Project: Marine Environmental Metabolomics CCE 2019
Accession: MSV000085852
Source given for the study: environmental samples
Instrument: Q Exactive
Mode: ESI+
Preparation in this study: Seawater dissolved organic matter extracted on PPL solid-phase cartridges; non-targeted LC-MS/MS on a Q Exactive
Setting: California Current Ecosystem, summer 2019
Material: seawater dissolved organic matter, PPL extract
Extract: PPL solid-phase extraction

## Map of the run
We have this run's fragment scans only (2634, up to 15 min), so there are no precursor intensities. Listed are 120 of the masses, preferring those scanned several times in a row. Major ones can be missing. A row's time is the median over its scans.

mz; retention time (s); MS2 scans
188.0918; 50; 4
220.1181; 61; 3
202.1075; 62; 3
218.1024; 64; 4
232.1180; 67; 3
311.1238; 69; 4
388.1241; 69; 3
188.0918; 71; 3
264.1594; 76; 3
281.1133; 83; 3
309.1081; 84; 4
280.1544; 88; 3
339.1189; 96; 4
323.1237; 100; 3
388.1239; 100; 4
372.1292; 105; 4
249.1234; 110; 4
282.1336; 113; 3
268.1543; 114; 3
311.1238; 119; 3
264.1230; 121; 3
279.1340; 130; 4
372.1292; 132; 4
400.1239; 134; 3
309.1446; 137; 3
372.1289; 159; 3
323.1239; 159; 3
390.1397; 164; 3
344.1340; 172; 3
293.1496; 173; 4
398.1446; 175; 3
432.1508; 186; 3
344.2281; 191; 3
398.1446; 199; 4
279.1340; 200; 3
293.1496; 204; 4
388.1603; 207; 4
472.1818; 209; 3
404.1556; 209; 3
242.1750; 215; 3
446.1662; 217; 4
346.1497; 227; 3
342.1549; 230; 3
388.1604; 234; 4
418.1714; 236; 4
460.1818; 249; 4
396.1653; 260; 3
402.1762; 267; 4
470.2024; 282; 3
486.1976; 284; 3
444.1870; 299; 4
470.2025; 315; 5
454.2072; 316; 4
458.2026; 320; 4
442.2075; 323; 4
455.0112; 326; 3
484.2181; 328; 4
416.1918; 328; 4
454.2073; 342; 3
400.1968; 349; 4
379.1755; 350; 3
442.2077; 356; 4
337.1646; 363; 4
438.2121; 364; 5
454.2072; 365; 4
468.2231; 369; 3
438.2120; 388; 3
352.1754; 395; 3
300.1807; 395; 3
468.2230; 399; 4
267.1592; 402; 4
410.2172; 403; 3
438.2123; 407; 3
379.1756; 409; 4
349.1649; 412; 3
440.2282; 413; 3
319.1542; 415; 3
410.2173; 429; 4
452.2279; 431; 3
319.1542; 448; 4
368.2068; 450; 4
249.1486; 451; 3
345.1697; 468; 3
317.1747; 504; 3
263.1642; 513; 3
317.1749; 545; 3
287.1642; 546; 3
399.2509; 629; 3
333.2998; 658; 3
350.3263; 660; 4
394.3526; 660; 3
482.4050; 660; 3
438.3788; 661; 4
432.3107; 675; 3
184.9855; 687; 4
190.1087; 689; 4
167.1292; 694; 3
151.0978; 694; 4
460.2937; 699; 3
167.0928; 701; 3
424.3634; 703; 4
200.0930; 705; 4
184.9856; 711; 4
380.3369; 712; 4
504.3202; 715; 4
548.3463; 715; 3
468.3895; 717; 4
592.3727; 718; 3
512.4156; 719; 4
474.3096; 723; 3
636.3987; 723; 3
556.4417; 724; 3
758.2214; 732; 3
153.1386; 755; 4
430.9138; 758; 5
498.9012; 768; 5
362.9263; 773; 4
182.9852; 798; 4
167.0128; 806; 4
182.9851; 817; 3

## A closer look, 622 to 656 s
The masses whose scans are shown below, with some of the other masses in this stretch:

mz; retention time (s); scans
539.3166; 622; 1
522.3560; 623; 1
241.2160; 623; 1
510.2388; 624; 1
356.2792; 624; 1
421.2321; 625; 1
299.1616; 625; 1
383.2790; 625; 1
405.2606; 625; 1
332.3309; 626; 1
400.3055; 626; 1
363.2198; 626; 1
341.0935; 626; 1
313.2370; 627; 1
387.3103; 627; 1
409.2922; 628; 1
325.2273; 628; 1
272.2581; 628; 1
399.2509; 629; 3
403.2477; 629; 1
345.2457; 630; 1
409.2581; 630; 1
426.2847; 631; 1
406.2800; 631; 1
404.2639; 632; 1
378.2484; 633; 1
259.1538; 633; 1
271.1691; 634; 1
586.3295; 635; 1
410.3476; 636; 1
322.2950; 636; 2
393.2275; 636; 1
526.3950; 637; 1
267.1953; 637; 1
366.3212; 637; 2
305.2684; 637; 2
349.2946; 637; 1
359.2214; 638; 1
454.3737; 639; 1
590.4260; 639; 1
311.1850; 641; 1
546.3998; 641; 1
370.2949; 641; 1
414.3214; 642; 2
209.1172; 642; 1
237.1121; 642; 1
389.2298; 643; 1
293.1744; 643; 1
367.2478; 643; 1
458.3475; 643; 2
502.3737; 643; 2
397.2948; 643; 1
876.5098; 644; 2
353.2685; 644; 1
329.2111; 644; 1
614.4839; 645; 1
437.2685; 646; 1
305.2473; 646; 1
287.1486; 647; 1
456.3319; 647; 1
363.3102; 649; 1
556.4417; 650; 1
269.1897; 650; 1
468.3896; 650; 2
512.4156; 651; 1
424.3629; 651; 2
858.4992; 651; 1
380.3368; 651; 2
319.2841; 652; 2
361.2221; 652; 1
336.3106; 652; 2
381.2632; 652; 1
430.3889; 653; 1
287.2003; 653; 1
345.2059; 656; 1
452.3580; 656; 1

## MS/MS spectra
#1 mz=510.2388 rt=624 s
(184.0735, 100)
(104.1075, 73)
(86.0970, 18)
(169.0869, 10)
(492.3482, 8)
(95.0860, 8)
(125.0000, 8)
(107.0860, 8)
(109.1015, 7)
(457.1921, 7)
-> Tentative formulas, best first: C31H32N3O4+, score 0.23. Fragments with one fitting formula: 169.0869 C9H13O3+, 109.1015 C8H13+, 107.0860 C8H11+, 104.1075 C5H14NO+, 95.0860 C7H11+, 86.0970 C5H12N+.

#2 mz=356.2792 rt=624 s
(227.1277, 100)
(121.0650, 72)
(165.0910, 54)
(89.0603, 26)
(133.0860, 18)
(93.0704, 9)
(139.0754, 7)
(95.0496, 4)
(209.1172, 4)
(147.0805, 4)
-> [M+NH4]+ of C20H34O4; best candidate, uncertain: CC(C)(C)CC(C)(C)c1ccc(OCCOCCOCCO)cc1.
Possible structures for C20H34O4 [M+NH4]+ (probability):
0.64 CC(C)(C)CC(C)(C)c1ccc(OCCOCCOCCO)cc1
0.06 CCCCCC(C)(C)c1ccc(OCCOCCOCCO)cc1
0.30 none of these
Peak formulas, by exact mass:
227.1277: C12H19O4+
165.0910: C10H13O2+
147.0805: C10H11O+
139.0754: C8H11O2+
121.0650: C8H9O+
95.0496: C6H7O+
93.0704: C7H9+

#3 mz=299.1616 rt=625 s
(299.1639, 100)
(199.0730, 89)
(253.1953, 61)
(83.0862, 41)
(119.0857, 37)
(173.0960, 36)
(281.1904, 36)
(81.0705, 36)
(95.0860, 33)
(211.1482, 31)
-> Likely Bis(2-butoxyethyl) hydrogen phosphate, CCCCOCCOP(=O)(O)OCCOCCCC or a close isomer (C12H27O6P, [M+H]+).
Possible structures for C12H27O6P [M+H]+ (probability):
0.29 Bis(2-butoxyethyl) hydrogen phosphate, CCCCOCCOP(=O)(O)OCCOCCCC
0.71 none of these
Peak formulas, by exact mass:
299.1639: C12H28O6P+ precursor
199.0730: C6H16O5P+
119.0857: C9H11+
95.0860: C7H11+
83.0862: C6H11+
81.0705: C6H9+

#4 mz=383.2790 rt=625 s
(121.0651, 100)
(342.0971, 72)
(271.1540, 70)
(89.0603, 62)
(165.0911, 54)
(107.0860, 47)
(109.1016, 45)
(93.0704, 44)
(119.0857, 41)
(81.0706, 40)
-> Likely formula C22H38O5 ([M+H]+, ion C22H39O5+).
Peak formulas, by exact mass:
271.1540: C14H23O5+
165.0911: C10H13O2+
121.0651: C8H9O+
119.0857: C9H11+
109.1016: C8H13+
107.0860: C8H11+
93.0704: C7H9+
81.0706: C6H9+

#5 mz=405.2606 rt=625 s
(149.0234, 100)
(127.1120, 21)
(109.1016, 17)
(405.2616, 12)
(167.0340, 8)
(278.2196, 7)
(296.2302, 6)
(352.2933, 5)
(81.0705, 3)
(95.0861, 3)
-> Elutes with scan 4, and the two masses fit one molecule, C22H38O5, as [M+H]+ there and [M+Na]+ here. So this ion is probably C22H38NaO5+.
Peak formulas, by exact mass:
405.2616: C22H38NaO5+ precursor
167.0340: C8H7O4+
149.0234: C8H5O3+
127.1120: C8H15O+
109.1016: C8H13+

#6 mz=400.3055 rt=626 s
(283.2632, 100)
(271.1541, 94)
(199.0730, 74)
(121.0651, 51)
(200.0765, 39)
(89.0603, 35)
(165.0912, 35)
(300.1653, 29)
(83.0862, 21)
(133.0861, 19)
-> Appears at about the same time as scan 4, and the two masses fit one molecule, C22H38O5, as [M+H]+ there and [M+NH4]+ here. [M+NH4]+ of C22H38O5; a weak lead is Triton X-45(n=4), CC(C)(C)CC(C)(C)c1ccc(OCCOCCOCCOCCO)cc1 or something close to it.
Possible structures for C22H38O5 [M+NH4]+ (probability):
0.33 Triton X-45(n=4), CC(C)(C)CC(C)(C)c1ccc(OCCOCCOCCOCCO)cc1
0.67 none of these
Peak formulas, by exact mass:
283.2632: C18H35O2+
271.1541: C14H23O5+
165.0912: C10H13O2+
121.0651: C8H9O+
83.0862: C6H11+

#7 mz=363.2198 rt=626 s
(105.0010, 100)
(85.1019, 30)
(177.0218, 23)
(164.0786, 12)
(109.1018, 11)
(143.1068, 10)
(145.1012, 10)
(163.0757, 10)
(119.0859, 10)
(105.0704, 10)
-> Likely formula C18H34O5S ([M+H]+, ion C18H35O5S+). This scan alone may not settle the call.
Peak formulas, by exact mass:
177.0218: C6H9O4S+
163.0757: C10H11O2+
143.1068: C8H15O2+
119.0859: C9H11+
109.1018: C8H13+
105.0704: C8H9+
105.0010: C3H5O2S+
85.1019: C6H13+

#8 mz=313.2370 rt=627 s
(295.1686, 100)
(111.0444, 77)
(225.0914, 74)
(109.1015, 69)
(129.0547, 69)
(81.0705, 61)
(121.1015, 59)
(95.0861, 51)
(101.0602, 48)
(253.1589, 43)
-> Ion formula C18H33O4+; adduct and structure open.
Peak formulas, by exact mass:
129.0547: C6H9O3+
121.1015: C9H13+
111.0444: C6H7O2+
109.1015: C8H13+
101.0602: C5H9O2+
95.0861: C7H11+
81.0705: C6H9+

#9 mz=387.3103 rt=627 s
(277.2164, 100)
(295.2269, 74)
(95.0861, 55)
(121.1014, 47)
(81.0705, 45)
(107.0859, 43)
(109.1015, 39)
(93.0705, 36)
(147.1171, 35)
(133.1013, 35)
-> Tentative formulas, best first: C22H43O5+, score 0.77. The first would be C22H42O5 as [M+H]+. Under C22H43O5+: assigned product ions: 147.1171 C11H15+, 121.1014 C9H13+, 109.1015 C8H13+, 107.0859 C8H11+, 95.0861 C7H11+, 93.0705 C7H9+, 81.0705 C6H9+.

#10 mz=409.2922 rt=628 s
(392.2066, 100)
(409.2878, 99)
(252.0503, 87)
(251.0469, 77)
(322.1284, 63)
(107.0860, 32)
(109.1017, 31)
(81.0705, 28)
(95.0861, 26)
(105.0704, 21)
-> Fragments with one fitting formula: 109.1017 C8H13+, 107.0860 C8H11+, 105.0704 C8H9+, 95.0861 C7H11+, 81.0705 C6H9+.

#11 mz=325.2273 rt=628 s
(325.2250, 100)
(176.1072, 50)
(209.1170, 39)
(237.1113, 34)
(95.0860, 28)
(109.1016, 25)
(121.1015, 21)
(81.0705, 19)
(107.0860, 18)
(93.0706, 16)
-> Fragments with one fitting formula: 121.1015 C9H13+, 109.1016 C8H13+, 107.0860 C8H11+, 95.0860 C7H11+, 93.0706 C7H9+, 81.0705 C6H9+.

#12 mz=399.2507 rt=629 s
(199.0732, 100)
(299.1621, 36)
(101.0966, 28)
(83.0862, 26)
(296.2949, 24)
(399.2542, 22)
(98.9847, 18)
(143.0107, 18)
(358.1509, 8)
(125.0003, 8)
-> Likely Tri(butoxyethyl)phosphate, CCCCOCCOP(=O)(OCCOCCCC)OCCOCCCC (C18H39O7P, [M+H]+).
Possible structures for C18H39O7P [M+H]+ (probability):
0.88 Tri(butoxyethyl)phosphate, CCCCOCCOP(=O)(OCCOCCCC)OCCOCCCC
0.12 none of these
Peak formulas, by exact mass:
399.2542: C18H40O7P+ precursor
299.1621: C12H28O6P+
199.0732: C6H16O5P+
143.0107: C2H8O5P+
125.0003: C2H6O4P+
101.0966: C6H13O+
98.9847: H4O4P+
83.0862: C6H11+

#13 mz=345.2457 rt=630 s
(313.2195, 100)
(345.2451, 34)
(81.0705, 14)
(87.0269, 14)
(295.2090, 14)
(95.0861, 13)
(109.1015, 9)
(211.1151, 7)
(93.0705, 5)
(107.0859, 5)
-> Formula only (level 4): ion C19H37O3S+; adduct uncertain.
Peak formulas, by exact mass:
345.2451: C19H37O3S+ precursor
313.2195: C18H33O2S+
295.2090: C18H31OS+
109.1015: C8H13+
107.0859: C8H11+
95.0861: C7H11+
93.0705: C7H9+
87.0269: C4H7S+
81.0705: C6H9+

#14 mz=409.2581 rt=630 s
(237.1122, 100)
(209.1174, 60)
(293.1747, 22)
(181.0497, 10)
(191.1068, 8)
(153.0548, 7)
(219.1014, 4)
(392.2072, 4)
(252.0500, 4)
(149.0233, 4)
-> Likely formula C23H36O6 ([M+H]+, ion C23H37O6+).
Peak formulas, by exact mass:
237.1122: C13H17O4+
219.1014: C13H15O3+
209.1174: C12H17O3+
191.1068: C12H15O2+
181.0497: C9H9O4+
153.0548: C8H9O3+

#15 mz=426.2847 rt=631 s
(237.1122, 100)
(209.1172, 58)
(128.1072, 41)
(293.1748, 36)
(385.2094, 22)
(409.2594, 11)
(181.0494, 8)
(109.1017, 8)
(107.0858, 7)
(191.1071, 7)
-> Appears at about the same time as scan 14, and the two masses fit one molecule, C23H36O6, as [M+H]+ there and [M+NH4]+ here. That would make the ion C23H40NO6+.
Peak formulas, by exact mass:
409.2594: C23H37O6+
293.1748: C17H25O4+
237.1122: C13H17O4+
209.1172: C12H17O3+
191.1071: C12H15O2+
181.0494: C9H9O4+
109.1017: C8H13+
107.0858: C8H11+

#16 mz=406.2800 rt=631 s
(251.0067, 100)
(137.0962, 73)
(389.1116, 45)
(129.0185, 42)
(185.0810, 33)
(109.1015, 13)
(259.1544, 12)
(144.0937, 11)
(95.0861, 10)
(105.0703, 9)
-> Likely formula C20H36O7 ([M+NH4]+, ion C20H40NO7+).
Possible structures for C20H36O7 [M+NH4]+ (probability):
0.12 CCCCCCOC(=O)CC(O)(CC(=O)OCCCC)C(=O)OCCCC (in silico)
0.07 CCCCCCOC(=O)C(O)(CC(=O)OCCCC)CC(=O)OCCCC
0.81 none of these
Peak formulas, by exact mass:
259.1544: C13H23O5+
185.0810: C9H13O4+
144.0937: C11H12+•
137.0962: C9H13O+
129.0185: C5H5O4+
109.1015: C8H13+
105.0703: C8H9+
95.0861: C7H11+

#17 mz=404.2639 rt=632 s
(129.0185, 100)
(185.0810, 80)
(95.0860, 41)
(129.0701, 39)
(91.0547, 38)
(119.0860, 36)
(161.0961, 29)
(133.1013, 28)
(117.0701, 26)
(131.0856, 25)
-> Likely formula C20H34O7 ([M+NH4]+, ion C20H38NO7+). Likely class: Carboxylic acids and derivatives. This scan alone may not settle the call.
Peak formulas, by exact mass:
185.0810: C9H13O4+
161.0961: C11H13O+
131.0856: C10H11+
129.0701: C10H9+
129.0185: C5H5O4+
119.0860: C9H11+
117.0701: C9H9+
95.0860: C7H11+
91.0547: C7H7+

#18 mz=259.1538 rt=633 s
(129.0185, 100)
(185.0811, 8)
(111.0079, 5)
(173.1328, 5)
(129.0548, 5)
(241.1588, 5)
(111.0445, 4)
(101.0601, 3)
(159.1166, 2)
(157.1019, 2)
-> Likely formula C13H22O5 ([M+H]+, ion C13H23O5+).
Possible structures for C13H22O5 [M+H]+ (probability):
0.13 dibutyl 2-acetylpropanedioate, CCCCOC(=O)C(C(C)=O)C(=O)OCCCC
0.04 dibutyl 3-oxopentanedioate, CCCCOC(=O)CC(=O)CC(=O)OCCCC
0.83 none of these
Peak formulas, by exact mass:
185.0811: C9H13O4+
129.0548: C6H9O3+
129.0185: C5H5O4+
111.0445: C6H7O2+
111.0079: C5H3O3+

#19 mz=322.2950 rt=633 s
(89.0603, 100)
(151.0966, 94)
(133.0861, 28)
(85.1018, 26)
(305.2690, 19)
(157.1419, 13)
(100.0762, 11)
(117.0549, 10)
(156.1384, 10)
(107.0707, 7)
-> [M+NH4]+ of C17H36O4; a weak lead is 2-[2-(2-undecoxyethoxy)ethoxy]ethanol, CCCCCCCCCCCOCCOCCOCCO or something close to it.
Peak formulas, by exact mass:
305.2690: C17H37O4+
156.1384: C9H18NO+
151.0966: C6H15O4+
117.0549: C5H9O3+
107.0707: C4H11O3+
85.1018: C6H13+

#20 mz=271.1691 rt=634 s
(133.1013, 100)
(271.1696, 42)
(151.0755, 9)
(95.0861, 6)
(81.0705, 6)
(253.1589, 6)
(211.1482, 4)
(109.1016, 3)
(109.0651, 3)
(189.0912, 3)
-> Ion formula C18H23O2+; adduct and structure open.
Peak formulas, by exact mass:
271.1696: C18H23O2+ precursor
253.1589: C18H21O+
151.0755: C9H11O2+
95.0861: C7H11+
81.0705: C6H9+

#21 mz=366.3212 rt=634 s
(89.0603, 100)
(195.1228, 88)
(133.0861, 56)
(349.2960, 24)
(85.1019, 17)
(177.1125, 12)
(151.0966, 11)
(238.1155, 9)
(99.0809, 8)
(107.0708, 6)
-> [M+NH4]+ of C19H40O5; a weak lead is 2-[2-[2-(2-undecoxyethoxy)ethoxy]ethoxy]ethanol, CCCCCCCCCCCOCCOCCOCCOCCO or something close to it. Likely class: Organooxygen compounds.
Possible structures for C19H40O5 [M+NH4]+ (probability):
0.27 2-[2-[2-(2-undecoxyethoxy)ethoxy]ethoxy]ethanol, CCCCCCCCCCCOCCOCCOCCOCCO
0.73 none of these
Peak formulas, by exact mass:
349.2960: C19H41O5+
195.1228: C8H19O5+
151.0966: C6H15O4+
107.0708: C4H11O3+
99.0809: C6H11O+
85.1019: C6H13+

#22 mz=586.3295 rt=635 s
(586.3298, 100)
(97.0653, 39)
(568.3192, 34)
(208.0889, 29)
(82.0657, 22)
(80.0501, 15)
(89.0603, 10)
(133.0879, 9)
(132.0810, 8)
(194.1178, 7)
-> Fragments with one fitting formula: 132.0810 C9H10N+, 97.0653 C6H9O+, 89.0603 C4H9O2+, 82.0657 C5H8N+, 80.0501 C5H6N+.

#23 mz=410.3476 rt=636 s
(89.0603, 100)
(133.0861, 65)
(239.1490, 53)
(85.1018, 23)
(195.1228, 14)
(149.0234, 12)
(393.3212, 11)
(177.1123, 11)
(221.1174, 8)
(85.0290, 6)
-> Likely formula C21H44O6 ([M+NH4]+, ion C21H48NO6+). Likely class: Organooxygen compounds.
Possible structures for C21H44O6 [M+NH4]+ (probability):
0.23 2-[2-[2-[2-(2-undecoxyethoxy)ethoxy]ethoxy]ethoxy]ethanol, CCCCCCCCCCCOCCOCCOCCOCCOCCO
0.13 CCCCCCCCCC(C)OCCOCCOCCOCCOCCO
0.64 none of these
Peak formulas, by exact mass:
393.3212: C21H45O6+
239.1490: C10H23O6+
195.1228: C8H19O5+
85.1018: C6H13+
85.0290: C4H5O2+

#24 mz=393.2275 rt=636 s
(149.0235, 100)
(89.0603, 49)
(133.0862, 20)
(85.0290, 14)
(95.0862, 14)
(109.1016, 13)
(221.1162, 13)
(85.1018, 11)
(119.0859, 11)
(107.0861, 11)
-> Likely formula C22H32O6 ([M+H]+, ion C22H33O6+).
Peak formulas, by exact mass:
149.0235: C8H5O3+
119.0859: C9H11+
109.1016: C8H13+
107.0861: C8H11+
95.0862: C7H11+
85.1018: C6H13+
85.0290: C4H5O2+

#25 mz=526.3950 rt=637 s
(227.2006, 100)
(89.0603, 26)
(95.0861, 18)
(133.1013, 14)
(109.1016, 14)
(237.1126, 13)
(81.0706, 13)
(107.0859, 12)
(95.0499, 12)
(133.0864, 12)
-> Likely formula C26H52O9 ([M+NH4]+, ion C26H56NO9+).
Possible structures for C26H52O9 [M+NH4]+ (probability):
0.23 CCCCCCCCCCCC(=O)OCCOCCOCCOCCOCCOCCOCCO
0.77 none of these
Peak formulas, by exact mass:
237.1126: C13H17O4+
227.2006: C14H27O2+
109.1016: C8H13+
107.0859: C8H11+
95.0861: C7H11+
95.0499: C6H7O+
89.0603: C4H9O2+
81.0706: C6H9+

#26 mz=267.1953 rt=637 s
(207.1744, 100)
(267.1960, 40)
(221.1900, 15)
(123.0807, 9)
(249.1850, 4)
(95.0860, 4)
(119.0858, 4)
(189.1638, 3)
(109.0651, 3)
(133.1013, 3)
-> Ion formula C16H27O3+; adduct and structure open.
Peak formulas, by exact mass:
267.1960: C16H27O3+ precursor
249.1850: C16H25O2+
221.1900: C15H25O+
207.1744: C14H23O+
123.0807: C8H11O+
95.0860: C7H11+

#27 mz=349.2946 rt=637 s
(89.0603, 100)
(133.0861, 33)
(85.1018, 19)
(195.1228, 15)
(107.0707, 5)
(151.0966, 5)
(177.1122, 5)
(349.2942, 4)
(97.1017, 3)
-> Comes out with scan 21, and the two masses fit one molecule, C19H40O5, as [M+NH4]+ there and [M+H]+ here. That would make the ion C19H41O5+.
Peak formulas, by exact mass:
349.2942: C19H41O5+ precursor
195.1228: C8H19O5+
151.0966: C6H15O4+
107.0707: C4H11O3+
85.1018: C6H13+

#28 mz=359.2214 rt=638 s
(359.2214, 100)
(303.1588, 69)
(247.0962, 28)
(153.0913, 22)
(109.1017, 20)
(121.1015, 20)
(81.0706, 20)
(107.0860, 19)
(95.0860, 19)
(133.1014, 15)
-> Likely formula C22H30O4 ([M+H]+, ion C22H31O4+).
Possible structures for C22H30O4 [M+H]+ (probability):
0.16 Canrenoic acid, CC12CCC(=O)C=C1C=CC1C2CCC2(C)C1CCC2(O)CCC(=O)O
0.05 COc1cc(-c2cc(OC)cc(C(C)(C)C)c2O)c(O)c(C(C)(C)C)c1
0.79 none of these
Peak formulas, by exact mass:
359.2214: C22H31O4+ precursor
153.0913: C9H13O2+
121.1015: C9H13+
109.1017: C8H13+
107.0860: C8H11+
95.0860: C7H11+
81.0706: C6H9+

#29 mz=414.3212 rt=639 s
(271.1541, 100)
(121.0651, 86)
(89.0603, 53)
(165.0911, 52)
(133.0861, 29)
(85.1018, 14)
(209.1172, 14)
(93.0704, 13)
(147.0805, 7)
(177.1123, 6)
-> Likely formula C23H40O5 ([M+NH4]+, ion C23H44NO5+).
Peak formulas, by exact mass:
271.1541: C14H23O5+
209.1172: C12H17O3+
165.0911: C10H13O2+
147.0805: C10H11O+
121.0651: C8H9O+
93.0704: C7H9+
85.1018: C6H13+

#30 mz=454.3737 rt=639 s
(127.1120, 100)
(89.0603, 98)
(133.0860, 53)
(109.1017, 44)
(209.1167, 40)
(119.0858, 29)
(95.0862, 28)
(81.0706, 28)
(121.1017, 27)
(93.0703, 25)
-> [M+NH4]+ of C23H48O7; a weak lead is CCCCCCCCCCCOCCOCCOCCOCCOCCOCCO or something close to it. Likely class: Organooxygen compounds. This scan alone may not settle the call.
Peak formulas, by exact mass:
127.1120: C8H15O+
121.1017: C9H13+
119.0858: C9H11+
109.1017: C8H13+
95.0862: C7H11+
93.0703: C7H9+
89.0603: C4H9O2+
81.0706: C6H9+

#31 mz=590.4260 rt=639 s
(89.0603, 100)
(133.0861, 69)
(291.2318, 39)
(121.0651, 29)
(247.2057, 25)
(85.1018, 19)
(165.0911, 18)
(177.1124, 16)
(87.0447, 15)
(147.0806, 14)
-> [M+NH4]+ of C31H56O9; a weak lead is CCCCCCCCCc1ccc(OCCOCCOCCOCCOCCOCCOCCOCCO)cc1 or something close to it. Likely class: Phenol ethers.
Possible structures for C31H56O9 [M+NH4]+ (probability):
0.30 CCCCCCCCCc1ccc(OCCOCCOCCOCCOCCOCCOCCOCCO)cc1
0.20 CCCCCCC(C)(C)c1ccc(OCCOCCOCCOCCOCCOCCOCCOCCO)cc1
0.50 none of these
Peak formulas, by exact mass:
291.2318: C19H31O2+
247.2057: C17H27O+
165.0911: C10H13O2+
147.0806: C10H11O+
121.0651: C8H9O+
87.0447: C4H7O2+
85.1018: C6H13+

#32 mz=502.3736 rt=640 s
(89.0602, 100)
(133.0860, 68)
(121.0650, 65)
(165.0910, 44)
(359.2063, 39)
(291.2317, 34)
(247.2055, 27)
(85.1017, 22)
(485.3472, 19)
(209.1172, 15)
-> Likely formula C27H48O7 ([M+NH4]+, ion C27H52NO7+). Likely class: Benzene and substituted derivatives.
Possible structures for C27H48O7 [M+NH4]+ (probability):
0.21 CCCCCCC(C)(C)c1ccc(OCCOCCOCCOCCOCCOCCO)cc1
0.14 CCCCCCCCCc1ccc(OCCOCCOCCOCCOCCOCCO)cc1
0.65 none of these
Peak formulas, by exact mass:
485.3472: C27H49O7+
209.1172: C12H17O3+
165.0910: C10H13O2+
121.0650: C8H9O+
85.1017: C6H13+

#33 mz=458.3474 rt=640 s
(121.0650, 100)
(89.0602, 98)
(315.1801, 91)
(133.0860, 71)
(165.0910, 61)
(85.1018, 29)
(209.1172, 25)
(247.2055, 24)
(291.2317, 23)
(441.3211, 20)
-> Likely formula C25H44O6 ([M+NH4]+, ion C25H48NO6+).
Possible structures for C25H44O6 [M+NH4]+ (probability):
0.28 CCCCCCC(C)(C)c1ccc(OCCOCCOCCOCCOCCO)cc1
0.14 CCCCCCCCCc1ccc(OCCOCCOCCOCCOCCO)cc1
0.58 none of these
Peak formulas, by exact mass:
441.3211: C25H45O6+
209.1172: C12H17O3+
165.0910: C10H13O2+
121.0650: C8H9O+
85.1018: C6H13+

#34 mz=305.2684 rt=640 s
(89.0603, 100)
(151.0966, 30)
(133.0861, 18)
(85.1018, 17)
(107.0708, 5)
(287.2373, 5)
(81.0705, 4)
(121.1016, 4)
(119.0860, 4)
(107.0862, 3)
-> Elutes with scan 19, and together they fit one molecule, C17H36O4, as [M+NH4]+ there and [M+H]+ here. [M+H]+ of C17H36O4; a weak lead is 2-[2-(2-undecoxyethoxy)ethoxy]ethanol, CCCCCCCCCCCOCCOCCOCCO or something close to it.
Peak formulas, by exact mass:
151.0966: C6H15O4+
107.0708: C4H11O3+
85.1018: C6H13+
81.0705: C6H9+

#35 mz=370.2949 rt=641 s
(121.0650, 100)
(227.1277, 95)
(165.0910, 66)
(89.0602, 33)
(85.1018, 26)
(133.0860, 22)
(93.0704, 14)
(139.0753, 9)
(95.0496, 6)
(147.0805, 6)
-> Likely formula C21H36O4 ([M+NH4]+, ion C21H40NO4+). Likely class: Phenol ethers.
Possible structures for C21H36O4 [M+NH4]+ (probability):
0.29 CCCCCCC(C)(C)c1ccc(OCCOCCOCCO)cc1
0.71 none of these
Peak formulas, by exact mass:
227.1277: C12H19O4+
165.0910: C10H13O2+
147.0805: C10H11O+
139.0753: C8H11O2+
121.0650: C8H9O+
95.0496: C6H7O+
93.0704: C7H9+
85.1018: C6H13+

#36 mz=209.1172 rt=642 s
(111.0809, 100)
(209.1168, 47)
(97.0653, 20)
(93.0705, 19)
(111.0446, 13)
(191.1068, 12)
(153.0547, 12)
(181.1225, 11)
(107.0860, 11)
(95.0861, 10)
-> Ion formula C12H17O3+; adduct and structure open.
Peak formulas, by exact mass:
209.1168: C12H17O3+ precursor
191.1068: C12H15O2+
181.1225: C11H17O2+
153.0547: C8H9O3+
111.0809: C7H11O+
111.0446: C6H7O2+
107.0860: C8H11+
97.0653: C6H9O+
95.0861: C7H11+
93.0705: C7H9+

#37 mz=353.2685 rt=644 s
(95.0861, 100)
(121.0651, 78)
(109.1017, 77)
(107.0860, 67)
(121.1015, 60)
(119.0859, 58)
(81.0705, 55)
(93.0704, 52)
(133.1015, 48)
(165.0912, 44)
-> Likely formula C21H36O4 ([M+H]+, ion C21H37O4+).
Peak formulas, by exact mass:
165.0912: C10H13O2+
121.1015: C9H13+
121.0651: C8H9O+
119.0859: C9H11+
109.1017: C8H13+
107.0860: C8H11+
95.0861: C7H11+
93.0704: C7H9+
81.0705: C6H9+

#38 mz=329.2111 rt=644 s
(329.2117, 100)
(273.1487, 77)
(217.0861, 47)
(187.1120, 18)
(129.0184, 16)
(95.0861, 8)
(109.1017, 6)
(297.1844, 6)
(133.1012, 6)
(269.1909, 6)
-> Ion formula C21H29O3+; adduct and structure open.
Peak formulas, by exact mass:
329.2117: C21H29O3+ precursor
273.1487: C17H21O3+
269.1909: C19H25O+
217.0861: C13H13O3+
187.1120: C13H15O+
109.1017: C8H13+
95.0861: C7H11+

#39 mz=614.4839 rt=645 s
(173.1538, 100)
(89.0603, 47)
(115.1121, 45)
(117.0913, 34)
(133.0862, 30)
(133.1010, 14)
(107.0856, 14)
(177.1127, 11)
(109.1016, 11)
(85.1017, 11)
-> Likely formula C31H64O10 ([M+NH4]+, ion C31H68NO10+).
Possible structures for C31H64O10 [M+NH4]+ (probability):
0.43 CCCCOCC(C)OCC(C)OCC(C)OCC(C)OCC(C)OCC(C)OCC(C)OCC(C)OCC(C)O
0.14 CCCCOC(C)COC(C)COC(C)COC(C)COC(C)COC(C)COC(C)COC(C)COC(C)CO
0.43 none of these
Peak formulas, by exact mass:
177.1127: C8H17O4+
173.1538: C10H21O2+
117.0913: C6H13O2+
115.1121: C7H15O+
109.1016: C8H13+
107.0856: C8H11+
89.0603: C4H9O2+
85.1017: C6H13+

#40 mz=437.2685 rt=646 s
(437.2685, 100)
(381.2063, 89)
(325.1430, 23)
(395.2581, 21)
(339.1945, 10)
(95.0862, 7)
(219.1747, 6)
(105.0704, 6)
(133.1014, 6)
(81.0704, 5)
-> Ion formula C28H37O4+; adduct and structure open.
Peak formulas, by exact mass:
437.2685: C28H37O4+ precursor
395.2581: C26H35O3+
381.2063: C24H29O4+
219.1747: C15H23O+
105.0704: C8H9+
95.0862: C7H11+
81.0704: C6H9+

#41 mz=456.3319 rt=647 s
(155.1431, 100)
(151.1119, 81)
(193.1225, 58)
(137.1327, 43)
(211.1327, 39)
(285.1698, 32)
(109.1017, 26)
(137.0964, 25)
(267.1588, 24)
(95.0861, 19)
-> Likely formula C25H42O6 ([M+NH4]+, ion C25H46NO6+).
Peak formulas, by exact mass:
285.1698: C15H25O5+
211.1327: C12H19O3+
193.1225: C12H17O2+
155.1431: C10H19O+
151.1119: C10H15O+
137.1327: C10H17+
137.0964: C9H13O+
109.1017: C8H13+
95.0861: C7H11+

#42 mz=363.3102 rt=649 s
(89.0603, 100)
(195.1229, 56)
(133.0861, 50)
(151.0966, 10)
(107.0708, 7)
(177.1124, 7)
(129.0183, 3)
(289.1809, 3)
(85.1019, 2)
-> Likely formula C20H42O5 ([M+H]+, ion C20H43O5+).
Peak formulas, by exact mass:
195.1229: C8H19O5+
151.0966: C6H15O4+
107.0708: C4H11O3+

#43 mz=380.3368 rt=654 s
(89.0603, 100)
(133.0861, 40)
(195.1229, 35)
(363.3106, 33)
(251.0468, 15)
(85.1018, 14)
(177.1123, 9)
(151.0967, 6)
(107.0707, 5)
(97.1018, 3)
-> Elutes with scan 42, and the two masses fit one molecule, C20H42O5, as [M+H]+ there and [M+NH4]+ here. Likely 3,6,9,12-Tetraoxatetracosan-1-ol, CCCCCCCCCCCCOCCOCCOCCOCCO or a close isomer (C20H42O5, [M+NH4]+).
Peak formulas, by exact mass:
363.3106: C20H43O5+
195.1229: C8H19O5+
151.0967: C6H15O4+
107.0707: C4H11O3+
85.1018: C6H13+

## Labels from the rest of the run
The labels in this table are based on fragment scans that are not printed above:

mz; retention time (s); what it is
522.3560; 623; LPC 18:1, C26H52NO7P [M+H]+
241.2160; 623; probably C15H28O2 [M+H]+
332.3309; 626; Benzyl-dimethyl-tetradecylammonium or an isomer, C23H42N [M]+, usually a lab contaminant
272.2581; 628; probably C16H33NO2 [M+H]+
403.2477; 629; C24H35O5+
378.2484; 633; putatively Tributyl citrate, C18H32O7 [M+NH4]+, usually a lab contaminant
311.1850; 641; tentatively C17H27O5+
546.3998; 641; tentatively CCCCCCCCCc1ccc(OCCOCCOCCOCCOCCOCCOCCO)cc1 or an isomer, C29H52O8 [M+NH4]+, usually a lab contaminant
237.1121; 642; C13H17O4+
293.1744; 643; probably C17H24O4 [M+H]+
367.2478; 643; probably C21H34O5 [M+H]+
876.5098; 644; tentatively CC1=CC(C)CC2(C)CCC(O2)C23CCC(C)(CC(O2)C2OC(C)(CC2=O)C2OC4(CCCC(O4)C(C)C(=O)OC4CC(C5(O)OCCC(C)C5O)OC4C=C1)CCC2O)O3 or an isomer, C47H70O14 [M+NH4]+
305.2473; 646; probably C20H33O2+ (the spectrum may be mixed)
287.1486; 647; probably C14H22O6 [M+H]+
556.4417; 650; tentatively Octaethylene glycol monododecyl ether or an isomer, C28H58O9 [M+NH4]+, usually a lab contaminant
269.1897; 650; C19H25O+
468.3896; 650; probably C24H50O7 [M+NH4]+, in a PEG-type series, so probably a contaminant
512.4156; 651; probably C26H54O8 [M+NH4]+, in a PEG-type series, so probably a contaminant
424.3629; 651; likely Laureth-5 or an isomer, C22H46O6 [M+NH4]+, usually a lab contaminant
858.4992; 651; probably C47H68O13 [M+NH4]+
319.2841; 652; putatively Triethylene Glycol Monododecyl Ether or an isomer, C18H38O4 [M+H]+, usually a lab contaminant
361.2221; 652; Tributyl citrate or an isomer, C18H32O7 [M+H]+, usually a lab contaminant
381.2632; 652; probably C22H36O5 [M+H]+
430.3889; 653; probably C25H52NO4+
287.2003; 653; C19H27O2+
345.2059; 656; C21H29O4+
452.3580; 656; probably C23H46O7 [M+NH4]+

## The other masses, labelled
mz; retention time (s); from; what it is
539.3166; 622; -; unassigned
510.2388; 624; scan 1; unassigned
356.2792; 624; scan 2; tentatively CC(C)(C)CC(C)(C)c1ccc(OCCOCCOCCO)cc1, C20H34O4 [M+NH4]+, usually a lab contaminant
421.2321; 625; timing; probably [M+Na]+ of the molecule that gives 399.2509 (likely Tri(butoxyethyl)phosphate), usually a lab contaminant
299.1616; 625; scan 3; likely Bis(2-butoxyethyl) hydrogen phosphate or an isomer, C12H27O6P [M+H]+, usually a lab contaminant
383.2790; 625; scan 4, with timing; probably [M+H]+ of the molecule that gives 400.3055 (tentatively Triton X-45(n=4) or an isomer), usually a lab contaminant
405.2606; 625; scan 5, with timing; probably [M+Na]+ of the molecule that gives 400.3055 (tentatively Triton X-45(n=4) or an isomer), usually a lab contaminant
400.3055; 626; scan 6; tentatively Triton X-45(n=4) or an isomer, C22H38O5 [M+NH4]+, usually a lab contaminant
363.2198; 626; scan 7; probably C18H34O5S [M+H]+
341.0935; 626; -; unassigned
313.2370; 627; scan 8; C18H33O4+
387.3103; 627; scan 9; unassigned
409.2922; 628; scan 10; unassigned
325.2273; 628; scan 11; unassigned
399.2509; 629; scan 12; likely Tri(butoxyethyl)phosphate, C18H39O7P [M+H]+, usually a lab contaminant
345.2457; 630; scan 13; C19H37O3S+
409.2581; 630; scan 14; probably C23H36O6 [M+H]+
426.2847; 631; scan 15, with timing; probably [M+NH4]+ of the molecule that gives 409.2581 (C23H36O6)
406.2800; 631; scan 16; probably C20H36O7 [M+NH4]+
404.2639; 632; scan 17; probably C20H34O7 [M+NH4]+
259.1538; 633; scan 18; probably C13H22O5 [M+H]+
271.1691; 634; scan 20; C18H23O2+
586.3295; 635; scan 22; unassigned
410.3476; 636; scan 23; probably C21H44O6 [M+NH4]+
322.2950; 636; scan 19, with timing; probably [M+NH4]+ of the molecule that gives 305.2684 (tentatively 2-[2-(2-undecoxyethoxy)ethoxy]ethanol or an isomer), usually a lab contaminant
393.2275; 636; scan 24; probably C22H32O6 [M+H]+
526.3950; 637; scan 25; probably C26H52O9 [M+NH4]+
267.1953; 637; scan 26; C16H27O3+
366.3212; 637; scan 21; tentatively 2-[2-[2-(2-undecoxyethoxy)ethoxy]ethoxy]ethanol or an isomer, C19H40O5 [M+NH4]+, usually a lab contaminant
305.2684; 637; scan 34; tentatively 2-[2-(2-undecoxyethoxy)ethoxy]ethanol or an isomer, C17H36O4 [M+H]+, usually a lab contaminant
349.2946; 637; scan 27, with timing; probably [M+H]+ of the molecule that gives 366.3212 (C19H40O5), usually a lab contaminant
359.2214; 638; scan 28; probably C22H30O4 [M+H]+
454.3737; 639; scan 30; tentatively CCCCCCCCCCCOCCOCCOCCOCCOCCOCCO or an isomer, C23H48O7 [M+NH4]+, usually a lab contaminant
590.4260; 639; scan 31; tentatively CCCCCCCCCc1ccc(OCCOCCOCCOCCOCCOCCOCCOCCO)cc1 or an isomer, C31H56O9 [M+NH4]+, usually a lab contaminant
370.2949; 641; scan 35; probably C21H36O4 [M+NH4]+, in a PEG-type series, so probably a contaminant
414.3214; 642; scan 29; probably C23H40O5 [M+NH4]+, in a PEG-type series, so probably a contaminant
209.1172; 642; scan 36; C12H17O3+
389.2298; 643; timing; probably [M+Na]+ of the molecule that gives 367.2478 (C21H34O5)
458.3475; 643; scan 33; probably C25H44O6 [M+NH4]+, in a PEG-type series, so probably a contaminant
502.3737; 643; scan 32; probably C27H48O7 [M+NH4]+, in a PEG-type series, so probably a contaminant
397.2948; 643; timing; probably [M+H]+ of the molecule that gives 414.3214 (C23H40O5), in a PEG-type series, so probably a contaminant
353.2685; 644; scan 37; probably C21H36O4 [M+H]+
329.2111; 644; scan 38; C21H29O3+
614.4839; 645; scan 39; probably C31H64O10 [M+NH4]+, in a PEG-type series, so probably a contaminant
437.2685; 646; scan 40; C28H37O4+
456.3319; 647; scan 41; probably C25H42O6 [M+NH4]+
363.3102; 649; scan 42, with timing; probably [M+H]+ of the molecule that gives 380.3368 (likely 3,6,9,12-Tetraoxatetracosan-1-ol or an isomer), usually a lab contaminant
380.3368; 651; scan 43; likely 3,6,9,12-Tetraoxatetracosan-1-ol or an isomer, C20H42O5 [M+NH4]+, usually a lab contaminant
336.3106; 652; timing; probably [M+NH4]+ of the molecule that gives 319.2841 (putatively Triethylene Glycol Monododecyl Ether or an isomer), usually a lab contaminant

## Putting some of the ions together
- At 626 s, 3 masses probably come from one molecule, tentatively Triton X-45(n=4) or an isomer (C22H38O5), usually a lab contaminant: 400.3055 [M+NH4]+, 383.2790 [M+H]+ and 405.2606 [M+Na]+.
- At 629 s, 2 masses probably come from one molecule, likely Tri(butoxyethyl)phosphate (C18H39O7P), usually a lab contaminant: 399.2509 [M+H]+ and 421.2321 [M+Na]+.
- At 630 s, 2 masses probably come from one molecule, C23H36O6: 409.2581 [M+H]+ and 426.2847 [M+NH4]+.
- At 637 s, 2 masses probably come from one molecule, tentatively 2-[2-[2-(2-undecoxyethoxy)ethoxy]ethoxy]ethanol or an isomer (C19H40O5), usually a lab contaminant: 366.3212 [M+NH4]+ and 349.2946 [M+H]+.
- At 637 s, 2 masses probably come from one molecule, tentatively 2-[2-(2-undecoxyethoxy)ethoxy]ethanol or an isomer (C17H36O4), usually a lab contaminant: 305.2684 [M+H]+ and 322.2950 [M+NH4]+.
- At 642 s, 2 masses probably come from one molecule, C23H40O5, in a PEG-type series, so probably a contaminant: 414.3214 [M+NH4]+ and 397.2948 [M+H]+.
- At 643 s, 2 masses probably come from one molecule, C21H34O5: 367.2478 [M+H]+ and 389.2298 [M+Na]+.
- At 651 s, 2 masses probably come from one molecule, likely 3,6,9,12-Tetraoxatetracosan-1-ol or an isomer (C20H42O5), usually a lab contaminant: 380.3368 [M+NH4]+ and 363.3102 [M+H]+.
- At 652 s, 2 masses probably come from one molecule, putatively Triethylene Glycol Monododecyl Ether or an isomer (C18H38O4), usually a lab contaminant: 319.2841 [M+H]+ and 336.3106 [M+NH4]+.